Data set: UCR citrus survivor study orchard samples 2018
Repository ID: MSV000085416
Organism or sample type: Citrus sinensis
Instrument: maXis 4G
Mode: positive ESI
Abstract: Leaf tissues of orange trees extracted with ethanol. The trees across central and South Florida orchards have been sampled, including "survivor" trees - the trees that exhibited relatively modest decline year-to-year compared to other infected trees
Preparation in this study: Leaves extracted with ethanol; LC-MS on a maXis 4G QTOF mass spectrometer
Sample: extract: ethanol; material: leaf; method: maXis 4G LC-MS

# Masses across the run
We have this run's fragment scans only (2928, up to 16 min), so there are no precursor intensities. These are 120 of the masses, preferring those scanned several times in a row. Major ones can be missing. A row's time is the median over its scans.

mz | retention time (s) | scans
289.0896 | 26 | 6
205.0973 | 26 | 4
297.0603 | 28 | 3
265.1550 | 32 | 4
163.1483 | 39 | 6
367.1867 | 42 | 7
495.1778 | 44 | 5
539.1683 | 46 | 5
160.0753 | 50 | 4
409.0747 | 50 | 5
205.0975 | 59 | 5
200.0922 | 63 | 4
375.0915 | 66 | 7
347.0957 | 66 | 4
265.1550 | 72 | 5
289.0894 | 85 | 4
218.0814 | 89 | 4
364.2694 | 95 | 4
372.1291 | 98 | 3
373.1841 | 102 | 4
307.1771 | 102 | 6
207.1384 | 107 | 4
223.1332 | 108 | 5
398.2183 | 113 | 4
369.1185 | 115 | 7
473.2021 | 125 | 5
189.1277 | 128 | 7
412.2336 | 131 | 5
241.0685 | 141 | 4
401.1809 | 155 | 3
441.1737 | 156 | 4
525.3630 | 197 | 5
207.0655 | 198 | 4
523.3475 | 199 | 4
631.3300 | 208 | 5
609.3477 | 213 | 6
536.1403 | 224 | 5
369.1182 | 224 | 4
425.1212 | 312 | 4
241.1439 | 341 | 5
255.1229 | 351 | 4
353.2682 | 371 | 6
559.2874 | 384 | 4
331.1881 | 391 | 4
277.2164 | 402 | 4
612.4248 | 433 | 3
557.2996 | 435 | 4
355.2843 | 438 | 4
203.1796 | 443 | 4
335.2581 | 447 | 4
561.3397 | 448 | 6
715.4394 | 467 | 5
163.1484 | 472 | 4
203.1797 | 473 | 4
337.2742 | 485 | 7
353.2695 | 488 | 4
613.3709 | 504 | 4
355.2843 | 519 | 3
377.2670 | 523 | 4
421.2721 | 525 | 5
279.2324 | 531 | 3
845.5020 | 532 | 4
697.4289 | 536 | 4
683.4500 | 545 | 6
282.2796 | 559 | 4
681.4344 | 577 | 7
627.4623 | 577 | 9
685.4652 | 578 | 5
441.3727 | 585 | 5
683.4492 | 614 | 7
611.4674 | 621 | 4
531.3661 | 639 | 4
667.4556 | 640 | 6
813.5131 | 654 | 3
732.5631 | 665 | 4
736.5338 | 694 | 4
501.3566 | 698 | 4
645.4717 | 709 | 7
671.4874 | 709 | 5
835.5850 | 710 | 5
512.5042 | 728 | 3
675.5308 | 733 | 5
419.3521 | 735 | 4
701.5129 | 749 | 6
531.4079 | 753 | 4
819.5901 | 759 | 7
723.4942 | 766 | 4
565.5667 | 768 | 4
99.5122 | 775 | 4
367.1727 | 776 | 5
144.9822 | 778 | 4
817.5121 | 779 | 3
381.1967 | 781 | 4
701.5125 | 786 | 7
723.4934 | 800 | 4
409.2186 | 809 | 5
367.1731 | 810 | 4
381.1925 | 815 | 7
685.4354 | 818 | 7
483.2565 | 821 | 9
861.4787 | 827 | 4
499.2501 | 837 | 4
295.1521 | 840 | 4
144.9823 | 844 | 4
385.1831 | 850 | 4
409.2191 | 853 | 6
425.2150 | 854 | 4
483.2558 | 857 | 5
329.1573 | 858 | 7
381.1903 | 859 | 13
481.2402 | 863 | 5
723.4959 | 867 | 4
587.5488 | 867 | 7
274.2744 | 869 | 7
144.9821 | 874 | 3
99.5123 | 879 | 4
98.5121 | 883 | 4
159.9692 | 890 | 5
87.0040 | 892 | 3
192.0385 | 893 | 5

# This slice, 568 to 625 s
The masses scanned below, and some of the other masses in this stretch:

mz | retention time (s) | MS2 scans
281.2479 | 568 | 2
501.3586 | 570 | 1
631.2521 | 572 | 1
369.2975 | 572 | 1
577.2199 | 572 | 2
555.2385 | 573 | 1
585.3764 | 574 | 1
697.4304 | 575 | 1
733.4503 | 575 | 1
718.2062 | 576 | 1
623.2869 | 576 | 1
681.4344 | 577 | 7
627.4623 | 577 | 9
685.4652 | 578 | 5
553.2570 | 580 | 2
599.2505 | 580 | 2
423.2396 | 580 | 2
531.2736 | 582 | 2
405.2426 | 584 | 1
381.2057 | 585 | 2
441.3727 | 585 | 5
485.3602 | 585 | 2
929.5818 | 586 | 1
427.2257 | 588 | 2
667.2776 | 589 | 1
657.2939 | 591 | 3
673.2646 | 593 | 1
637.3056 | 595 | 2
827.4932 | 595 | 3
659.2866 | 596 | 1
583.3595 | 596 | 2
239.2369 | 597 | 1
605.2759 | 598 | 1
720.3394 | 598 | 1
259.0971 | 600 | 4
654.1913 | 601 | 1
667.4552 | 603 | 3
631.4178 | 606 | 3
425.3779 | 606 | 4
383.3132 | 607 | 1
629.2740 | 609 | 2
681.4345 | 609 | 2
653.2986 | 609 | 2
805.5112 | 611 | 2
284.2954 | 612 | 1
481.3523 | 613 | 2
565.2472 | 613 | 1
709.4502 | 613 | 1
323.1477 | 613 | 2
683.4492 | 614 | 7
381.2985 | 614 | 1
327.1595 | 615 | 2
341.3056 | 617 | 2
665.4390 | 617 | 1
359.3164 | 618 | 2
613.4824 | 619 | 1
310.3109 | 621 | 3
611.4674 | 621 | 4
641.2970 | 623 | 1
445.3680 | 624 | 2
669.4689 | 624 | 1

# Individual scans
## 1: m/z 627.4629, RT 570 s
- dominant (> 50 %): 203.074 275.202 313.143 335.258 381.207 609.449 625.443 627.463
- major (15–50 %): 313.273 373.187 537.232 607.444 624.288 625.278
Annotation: Ion formula probably C39H63O6+.

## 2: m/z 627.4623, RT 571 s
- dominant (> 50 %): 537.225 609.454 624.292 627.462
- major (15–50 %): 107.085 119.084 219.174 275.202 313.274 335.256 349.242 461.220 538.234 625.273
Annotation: Ion formula probably C39H63O6+.

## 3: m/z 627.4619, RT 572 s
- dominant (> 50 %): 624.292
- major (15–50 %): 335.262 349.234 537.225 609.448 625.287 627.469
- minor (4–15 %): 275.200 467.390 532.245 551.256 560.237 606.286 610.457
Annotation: Ion formula probably C39H63O6+. This scan alone may not settle the call. Much of the strong signal is not assigned to this ion.

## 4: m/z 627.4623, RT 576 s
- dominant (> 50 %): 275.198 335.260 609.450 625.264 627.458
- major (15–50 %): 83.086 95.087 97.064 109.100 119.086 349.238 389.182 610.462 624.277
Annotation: Ion formula probably C39H63O6+.

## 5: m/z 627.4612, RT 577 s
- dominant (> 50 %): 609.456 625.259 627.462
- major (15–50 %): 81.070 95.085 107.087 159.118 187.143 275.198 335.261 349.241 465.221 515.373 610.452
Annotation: Ion formula probably C39H63O6+.

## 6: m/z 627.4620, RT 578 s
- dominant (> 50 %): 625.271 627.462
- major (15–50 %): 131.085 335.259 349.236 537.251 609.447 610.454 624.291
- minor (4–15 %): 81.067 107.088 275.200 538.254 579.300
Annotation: Ion formula probably C39H63O6+.

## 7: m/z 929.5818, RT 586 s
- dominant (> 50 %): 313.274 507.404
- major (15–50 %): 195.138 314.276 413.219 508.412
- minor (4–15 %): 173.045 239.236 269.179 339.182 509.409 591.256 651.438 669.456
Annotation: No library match. No formula scored well. Small ions: 173.045 C7H9O5+.

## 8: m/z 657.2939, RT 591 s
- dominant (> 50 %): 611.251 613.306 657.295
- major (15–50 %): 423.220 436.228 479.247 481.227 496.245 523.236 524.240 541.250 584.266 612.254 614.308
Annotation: Ion formula probably C36H41N4O8+. (p = 0.51).
Assigned peaks:
- m/z 657.295 C36H41N4O8+ (precursor)
- m/z 611.251 C34H35N4O7+ loss of C2H6O
- m/z 584.266 C35H38NO7+ loss of CH3N3O
- m/z 496.245 C27H34N3O6+ loss of C9H7NO2
- m/z 481.227 C34H29N2O+
- m/z 479.247 C35H31N2+
- m/z 436.228 C30H30NO2+
- m/z 423.220 C29H29NO2+•

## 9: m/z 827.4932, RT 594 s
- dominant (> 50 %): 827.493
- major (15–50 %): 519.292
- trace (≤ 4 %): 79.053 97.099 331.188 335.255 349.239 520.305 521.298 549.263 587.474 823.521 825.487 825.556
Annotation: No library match. No formula scored well.

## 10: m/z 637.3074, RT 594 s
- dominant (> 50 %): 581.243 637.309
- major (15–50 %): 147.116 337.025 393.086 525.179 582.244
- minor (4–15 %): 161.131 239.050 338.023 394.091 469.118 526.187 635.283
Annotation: Ion formula probably C33H51O8P2+. (p = 0.58).
Structure candidates for C33H50O8P2 [M+H]+, most likely first:
- CC(C)(C)c1ccc(OP2(=O)OCC3(CO2)COP(=O)(Oc2ccc(C(C)(C)C)cc2C(C)(C)C)OC3)c(C(C)(C)C)c1: 0.47
- not listed: 0.53
Assigned peaks:
- m/z 637.309 C33H51O8P2+ (precursor)
- m/z 581.243 C29H43O8P2+ loss of C4H8
- m/z 526.187 C25H36O8P2+•
- m/z 525.179 C25H35O8P2+ loss of C8H16
- m/z 469.118 C21H27O8P2+ loss of C12H24
- m/z 393.086 C15H23O8P2+
- m/z 147.116 C11H15+

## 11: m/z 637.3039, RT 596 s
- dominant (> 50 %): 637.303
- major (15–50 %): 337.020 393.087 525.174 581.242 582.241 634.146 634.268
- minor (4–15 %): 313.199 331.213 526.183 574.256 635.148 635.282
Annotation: Ion formula probably C37H41N4O6+. This scan alone may not settle the call. (p = 0.69).
Assigned peaks:
- m/z 637.303 C37H41N4O6+ (precursor)
- m/z 581.242 C33H33N4O6+ loss of C4H8
- m/z 574.256 C35H34N4O4+•
- m/z 526.183 C29H26N4O6+•
- m/z 393.087 C24H13N2O4+
- m/z 313.199 C15H27N3O4+•

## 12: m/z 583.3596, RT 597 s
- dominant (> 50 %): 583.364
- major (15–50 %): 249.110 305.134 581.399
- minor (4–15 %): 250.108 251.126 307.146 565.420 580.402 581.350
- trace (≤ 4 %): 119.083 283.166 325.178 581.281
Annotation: Ion formula probably C33H52NaO7+. This scan alone may not settle the call.

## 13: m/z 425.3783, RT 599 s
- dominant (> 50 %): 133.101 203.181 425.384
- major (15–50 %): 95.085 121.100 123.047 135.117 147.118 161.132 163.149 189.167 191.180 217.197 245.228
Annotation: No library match. No formula scored well. Small ions: 161.132 C12H17+, 135.117 C10H15+, 133.101 C10H13+, 95.085 C7H11+.

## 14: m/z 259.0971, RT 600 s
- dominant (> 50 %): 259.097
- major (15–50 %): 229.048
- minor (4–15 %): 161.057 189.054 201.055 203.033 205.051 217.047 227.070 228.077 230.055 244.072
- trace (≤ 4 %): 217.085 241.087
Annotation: Ion C15H15O4+, likely [M+H]+ of C15H14O4; structure open.

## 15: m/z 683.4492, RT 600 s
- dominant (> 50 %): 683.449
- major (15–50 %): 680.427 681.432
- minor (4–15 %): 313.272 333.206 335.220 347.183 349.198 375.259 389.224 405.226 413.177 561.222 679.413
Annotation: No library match. No formula scored well.

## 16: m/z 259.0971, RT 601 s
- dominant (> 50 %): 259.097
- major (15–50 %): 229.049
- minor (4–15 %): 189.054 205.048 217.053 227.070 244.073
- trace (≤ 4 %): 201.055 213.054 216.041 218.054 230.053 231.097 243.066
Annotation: Ion C15H15O4+, likely [M+H]+ of C15H14O4; structure open. (p = 0.88).
Structure candidates for C15H14O4 [M+H]+, most likely first:
- Xanthoxyletin, COc1c2c(cc3oc(=O)ccc13)OC(C)(C)C=C2: 0.24
- 5-Methoxyseselin, COc1cc2c(c3oc(=O)ccc13)C=CC(C)(C)O2: 0.07
- not listed: 0.69
Assigned peaks:
- m/z 259.097 C15H15O4+ (precursor)
- m/z 244.073 C14H12O4+•
- m/z 229.049 C13H9O4+ loss of C2H6
- m/z 227.070 C14H11O3+ loss of CH4O
- m/z 213.054 C13H9O3+ loss of C2H6O
- m/z 201.055 C12H9O3+ loss of C3H6O
- m/z 189.054 C11H9O3+ loss of C4H6O

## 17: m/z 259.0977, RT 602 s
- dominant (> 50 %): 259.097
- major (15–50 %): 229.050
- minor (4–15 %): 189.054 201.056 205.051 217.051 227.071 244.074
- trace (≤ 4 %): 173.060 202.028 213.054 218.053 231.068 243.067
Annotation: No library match. No formula scored well. Neutral losses: CH4O to 227.071, C3H6 to 217.051.

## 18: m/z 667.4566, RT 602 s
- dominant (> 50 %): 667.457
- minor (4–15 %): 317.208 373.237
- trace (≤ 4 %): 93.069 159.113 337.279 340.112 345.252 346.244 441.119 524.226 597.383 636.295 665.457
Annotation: Ion formula C39H64NaO7+; adduct and structure open. This scan alone may not settle the call.

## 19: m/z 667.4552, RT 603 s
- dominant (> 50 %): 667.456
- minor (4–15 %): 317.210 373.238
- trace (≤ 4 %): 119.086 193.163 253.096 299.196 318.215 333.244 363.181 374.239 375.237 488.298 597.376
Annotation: Ion formula probably C39H64NaO7+. This scan alone may not settle the call. (p = 0.82).
Assigned peaks:
- m/z 667.456 C39H64NaO7+ (precursor)
- m/z 597.376 C34H54NaO7+ loss of C5H10
- m/z 375.237 C19H35O7+
- m/z 373.238 C23H33O4+
- m/z 363.181 C20H27O6+
- m/z 317.210 C20H29O3+
- m/z 119.086 C9H11+

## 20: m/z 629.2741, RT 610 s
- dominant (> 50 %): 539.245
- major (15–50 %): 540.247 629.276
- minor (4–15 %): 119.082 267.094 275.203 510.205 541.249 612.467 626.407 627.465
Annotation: Ion formula probably C36H38N4NaO5+. This scan alone may not settle the call. (p = 0.75).
Assigned peaks:
- m/z 629.276 C36H38N4NaO5+ (precursor)
- m/z 539.245 C35H31N4O2+
- m/z 267.094 C10H16N2NaO5+

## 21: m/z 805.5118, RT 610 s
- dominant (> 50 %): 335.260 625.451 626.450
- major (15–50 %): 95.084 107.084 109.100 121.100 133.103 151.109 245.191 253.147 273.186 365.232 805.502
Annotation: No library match. No formula scored well. Small ions: 121.100 C9H13+.

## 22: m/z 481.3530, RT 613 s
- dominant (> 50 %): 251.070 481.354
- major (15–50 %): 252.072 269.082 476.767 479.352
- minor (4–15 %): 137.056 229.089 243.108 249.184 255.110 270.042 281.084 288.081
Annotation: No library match. No formula scored well.

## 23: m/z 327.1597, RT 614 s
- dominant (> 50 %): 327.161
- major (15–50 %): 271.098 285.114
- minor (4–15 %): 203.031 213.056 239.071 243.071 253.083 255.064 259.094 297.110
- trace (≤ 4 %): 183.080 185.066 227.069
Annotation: Ion formula C20H23O4+; adduct and structure open. This scan alone may not settle the call.

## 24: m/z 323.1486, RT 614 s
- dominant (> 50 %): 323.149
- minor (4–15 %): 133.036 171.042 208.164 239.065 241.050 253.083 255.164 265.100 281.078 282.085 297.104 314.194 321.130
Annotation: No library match. No formula scored well.

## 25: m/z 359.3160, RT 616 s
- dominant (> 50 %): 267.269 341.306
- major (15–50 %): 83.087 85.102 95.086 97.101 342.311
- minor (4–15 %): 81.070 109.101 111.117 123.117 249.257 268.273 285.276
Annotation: Level 3: C21H42O4 | [M+H]+ | MG 18:0 or isomer. Compound class: monoacylglycerol.
Assigned peaks:
- m/z 341.306 C21H41O3+ loss of H2O
- m/z 267.269 C18H35O+ loss of C3H8O3
- m/z 249.257 C18H33+
- m/z 123.117 C9H15+
- m/z 111.117 C8H15+
- m/z 109.101 C8H13+
- m/z 97.101 C7H13+
- m/z 95.086 C7H11+
- m/z 85.102 C6H13+
- m/z 83.087 C6H11+
- m/z 81.070 C6H9+

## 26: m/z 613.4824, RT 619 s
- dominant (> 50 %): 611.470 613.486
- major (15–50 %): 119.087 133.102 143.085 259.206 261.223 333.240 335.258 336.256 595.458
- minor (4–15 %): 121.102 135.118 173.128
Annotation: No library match. No formula scored well. Small ions: 173.128 C8H17N2O2+, 143.085 C11H11+, 133.102 C10H13+.

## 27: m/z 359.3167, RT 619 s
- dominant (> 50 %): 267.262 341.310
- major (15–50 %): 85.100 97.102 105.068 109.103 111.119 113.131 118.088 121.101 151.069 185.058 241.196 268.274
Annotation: Ion formula probably C21H43O4+. Much of the strong signal is not assigned to this ion.

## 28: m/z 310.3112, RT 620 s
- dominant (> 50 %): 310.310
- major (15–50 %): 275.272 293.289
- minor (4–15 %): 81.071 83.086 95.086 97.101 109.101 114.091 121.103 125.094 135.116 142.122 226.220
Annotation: Ion formula C20H40NO+; adduct and structure open.

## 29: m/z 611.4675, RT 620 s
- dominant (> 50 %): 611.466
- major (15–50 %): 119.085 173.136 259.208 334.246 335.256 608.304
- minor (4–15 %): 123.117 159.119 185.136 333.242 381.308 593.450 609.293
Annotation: Ion formula C39H63O5+; adduct and structure open.

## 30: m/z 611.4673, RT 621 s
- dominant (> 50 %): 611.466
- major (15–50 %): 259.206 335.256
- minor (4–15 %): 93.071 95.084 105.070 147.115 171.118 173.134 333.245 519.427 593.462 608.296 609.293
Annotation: Ion formula C39H63O5+; adduct and structure open. This scan alone may not settle the call.

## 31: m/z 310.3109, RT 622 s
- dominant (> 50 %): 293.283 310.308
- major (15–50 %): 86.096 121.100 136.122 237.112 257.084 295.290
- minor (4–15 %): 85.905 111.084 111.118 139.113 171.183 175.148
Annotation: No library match. No formula scored well. Neutral losses: NH3 to 293.283. Small ions: 86.096 C5H12N+. Possible markers: 86.096 (leucine or isoleucine immonium).

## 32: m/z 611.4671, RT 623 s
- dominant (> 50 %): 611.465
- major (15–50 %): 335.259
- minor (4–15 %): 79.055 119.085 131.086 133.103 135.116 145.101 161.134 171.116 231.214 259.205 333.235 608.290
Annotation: Ion C39H63O5+, likely [M+H]+ of C39H62O5; structure open.

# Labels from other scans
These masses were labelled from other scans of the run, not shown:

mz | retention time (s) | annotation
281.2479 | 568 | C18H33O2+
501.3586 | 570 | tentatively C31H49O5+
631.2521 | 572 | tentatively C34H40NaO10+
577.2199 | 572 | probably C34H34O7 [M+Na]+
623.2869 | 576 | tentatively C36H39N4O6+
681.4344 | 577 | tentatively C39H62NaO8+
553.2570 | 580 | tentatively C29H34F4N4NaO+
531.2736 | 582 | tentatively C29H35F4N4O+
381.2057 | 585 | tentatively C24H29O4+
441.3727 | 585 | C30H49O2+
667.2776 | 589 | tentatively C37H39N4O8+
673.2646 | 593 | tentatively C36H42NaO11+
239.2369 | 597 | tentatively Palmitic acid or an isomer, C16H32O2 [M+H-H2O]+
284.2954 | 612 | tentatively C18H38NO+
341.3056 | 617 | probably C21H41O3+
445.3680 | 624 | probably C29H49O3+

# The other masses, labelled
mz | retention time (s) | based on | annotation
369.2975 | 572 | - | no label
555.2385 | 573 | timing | probably [M+H]+ of the molecule that gives 577.2199 (C34H34O7)
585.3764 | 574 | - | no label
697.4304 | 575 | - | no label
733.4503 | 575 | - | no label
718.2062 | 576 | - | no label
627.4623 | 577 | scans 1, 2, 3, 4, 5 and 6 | tentatively C39H63O6+
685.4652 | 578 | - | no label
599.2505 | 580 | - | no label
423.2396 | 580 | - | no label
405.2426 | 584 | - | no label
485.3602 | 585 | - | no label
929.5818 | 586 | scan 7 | no label
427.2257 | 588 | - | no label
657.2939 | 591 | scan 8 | tentatively C36H41N4O8+
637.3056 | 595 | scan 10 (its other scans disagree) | tentatively C33H51O8P2+
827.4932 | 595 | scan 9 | no label
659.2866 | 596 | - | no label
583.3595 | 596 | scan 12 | tentatively C33H52NaO7+
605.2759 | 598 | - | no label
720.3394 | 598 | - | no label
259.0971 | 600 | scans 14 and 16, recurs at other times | probably C15H14O4 [M+H]+ (perhaps background, or a peak's tail)
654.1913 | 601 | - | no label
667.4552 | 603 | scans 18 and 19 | probably C39H64NaO7+
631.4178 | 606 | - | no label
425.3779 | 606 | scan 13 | no label
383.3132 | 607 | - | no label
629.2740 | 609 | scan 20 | tentatively C36H38N4NaO5+
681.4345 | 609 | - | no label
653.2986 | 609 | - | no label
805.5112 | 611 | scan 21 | no label
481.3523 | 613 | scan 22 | no label
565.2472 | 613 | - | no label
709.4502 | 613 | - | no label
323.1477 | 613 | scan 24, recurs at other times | no label (perhaps background, or a peak's tail)
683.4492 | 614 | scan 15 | no label
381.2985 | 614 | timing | probably [M+Na]+ of the molecule that gives 359.3164 (tentatively MG 18:0 or an isomer)
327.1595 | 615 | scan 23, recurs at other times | probably C20H23O4+ (perhaps background, or a peak's tail)
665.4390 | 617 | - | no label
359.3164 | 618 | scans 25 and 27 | tentatively MG 18:0 or an isomer, C21H42O4 [M+H]+
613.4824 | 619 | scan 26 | no label
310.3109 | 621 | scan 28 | probably C20H40NO+
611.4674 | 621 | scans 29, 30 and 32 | probably C39H62O5 [M+H]+
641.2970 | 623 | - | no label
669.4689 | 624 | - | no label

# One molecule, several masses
- At 572 s, 2 masses probably come from one molecule, C34H34O7: 577.2199 [M+Na]+ and 555.2385 [M+H]+.
- At 618 s, 2 masses probably come from one molecule, tentatively MG 18:0 or an isomer (C21H42O4): 359.3164 [M+H]+ and 381.2985 [M+Na]+.